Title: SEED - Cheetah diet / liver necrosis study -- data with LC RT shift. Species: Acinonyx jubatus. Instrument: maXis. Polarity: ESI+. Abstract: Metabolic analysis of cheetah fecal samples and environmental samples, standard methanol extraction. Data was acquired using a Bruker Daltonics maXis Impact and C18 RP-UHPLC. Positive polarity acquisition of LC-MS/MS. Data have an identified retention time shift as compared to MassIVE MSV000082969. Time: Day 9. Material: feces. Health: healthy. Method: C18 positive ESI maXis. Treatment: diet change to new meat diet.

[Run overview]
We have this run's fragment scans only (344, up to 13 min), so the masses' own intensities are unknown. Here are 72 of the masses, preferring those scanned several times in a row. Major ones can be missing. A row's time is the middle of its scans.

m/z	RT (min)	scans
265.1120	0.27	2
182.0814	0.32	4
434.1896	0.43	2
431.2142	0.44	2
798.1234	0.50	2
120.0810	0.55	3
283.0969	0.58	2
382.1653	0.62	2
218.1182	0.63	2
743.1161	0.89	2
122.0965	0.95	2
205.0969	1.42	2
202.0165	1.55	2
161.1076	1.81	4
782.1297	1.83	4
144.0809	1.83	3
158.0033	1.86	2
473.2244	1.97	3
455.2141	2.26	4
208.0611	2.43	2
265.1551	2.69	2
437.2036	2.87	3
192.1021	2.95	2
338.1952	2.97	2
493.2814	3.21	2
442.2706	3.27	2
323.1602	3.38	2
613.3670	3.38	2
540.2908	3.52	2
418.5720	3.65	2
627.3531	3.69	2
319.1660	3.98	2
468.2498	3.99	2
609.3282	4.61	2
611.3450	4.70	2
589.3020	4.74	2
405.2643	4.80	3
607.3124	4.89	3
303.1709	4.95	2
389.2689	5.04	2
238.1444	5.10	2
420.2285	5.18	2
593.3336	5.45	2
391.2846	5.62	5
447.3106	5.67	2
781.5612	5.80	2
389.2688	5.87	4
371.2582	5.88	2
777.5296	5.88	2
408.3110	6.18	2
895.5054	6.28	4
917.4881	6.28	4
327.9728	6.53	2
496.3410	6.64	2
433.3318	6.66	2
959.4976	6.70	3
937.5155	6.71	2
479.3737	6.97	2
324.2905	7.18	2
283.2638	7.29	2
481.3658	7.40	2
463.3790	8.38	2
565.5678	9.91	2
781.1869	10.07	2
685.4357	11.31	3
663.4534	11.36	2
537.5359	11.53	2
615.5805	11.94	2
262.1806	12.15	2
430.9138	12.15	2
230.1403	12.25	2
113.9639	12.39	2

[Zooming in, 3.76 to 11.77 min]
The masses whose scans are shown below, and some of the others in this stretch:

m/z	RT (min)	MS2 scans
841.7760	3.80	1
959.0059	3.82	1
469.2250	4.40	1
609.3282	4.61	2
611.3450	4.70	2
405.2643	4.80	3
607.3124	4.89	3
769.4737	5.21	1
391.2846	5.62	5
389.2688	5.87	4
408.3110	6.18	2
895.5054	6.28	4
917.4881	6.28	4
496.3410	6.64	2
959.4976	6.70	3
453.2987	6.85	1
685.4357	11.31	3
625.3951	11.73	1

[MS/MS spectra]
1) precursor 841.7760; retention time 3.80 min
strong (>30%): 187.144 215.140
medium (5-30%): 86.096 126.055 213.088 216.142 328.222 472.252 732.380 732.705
Low-mass fragments fit 126.055 C6H8NO2+.

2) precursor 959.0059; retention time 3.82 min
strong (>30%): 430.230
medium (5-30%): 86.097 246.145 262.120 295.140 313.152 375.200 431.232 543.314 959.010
Low-mass fragments fit 86.097 C5H12N+.

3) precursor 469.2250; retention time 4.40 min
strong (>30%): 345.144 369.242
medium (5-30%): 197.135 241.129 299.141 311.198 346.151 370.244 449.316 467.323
Ion formula probably C24H37O7S+. This scan alone may not settle the call. Much of the strong signal is not assigned to this ion.

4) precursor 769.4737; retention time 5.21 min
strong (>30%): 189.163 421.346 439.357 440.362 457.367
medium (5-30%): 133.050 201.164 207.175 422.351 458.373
Low-mass fragments fit 133.050 C5H9O4+.

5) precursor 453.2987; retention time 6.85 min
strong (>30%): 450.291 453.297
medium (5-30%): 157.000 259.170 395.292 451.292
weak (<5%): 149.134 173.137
Ion formula probably C27H42NaO4+. This ion alone may not settle the call.

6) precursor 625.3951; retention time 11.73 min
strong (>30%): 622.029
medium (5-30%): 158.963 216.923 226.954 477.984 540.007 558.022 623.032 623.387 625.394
Ion formula probably C34H57O10+. This spectrum alone may not be enough to confirm it. Much of the strong signal is not assigned to this ion.

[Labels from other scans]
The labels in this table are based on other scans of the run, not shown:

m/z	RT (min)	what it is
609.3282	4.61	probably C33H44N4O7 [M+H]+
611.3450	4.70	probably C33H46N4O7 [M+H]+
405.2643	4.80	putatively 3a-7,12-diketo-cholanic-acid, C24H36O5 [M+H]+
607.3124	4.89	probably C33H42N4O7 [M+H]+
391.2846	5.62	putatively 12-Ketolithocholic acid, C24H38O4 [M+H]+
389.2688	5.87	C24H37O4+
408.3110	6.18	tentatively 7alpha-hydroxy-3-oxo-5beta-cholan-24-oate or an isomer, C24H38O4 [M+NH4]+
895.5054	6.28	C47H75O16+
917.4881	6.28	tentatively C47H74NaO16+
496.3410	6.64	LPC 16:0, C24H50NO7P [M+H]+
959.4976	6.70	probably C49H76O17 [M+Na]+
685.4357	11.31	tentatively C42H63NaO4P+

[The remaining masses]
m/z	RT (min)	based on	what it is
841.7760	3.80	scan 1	unknown
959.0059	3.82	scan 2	unknown
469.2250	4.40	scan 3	tentatively C24H37O7S+ (the spectrum may be mixed)
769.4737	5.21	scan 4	unknown
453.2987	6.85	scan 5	tentatively C27H42NaO4+
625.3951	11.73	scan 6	tentatively C34H57O10+ (the spectrum may be mixed)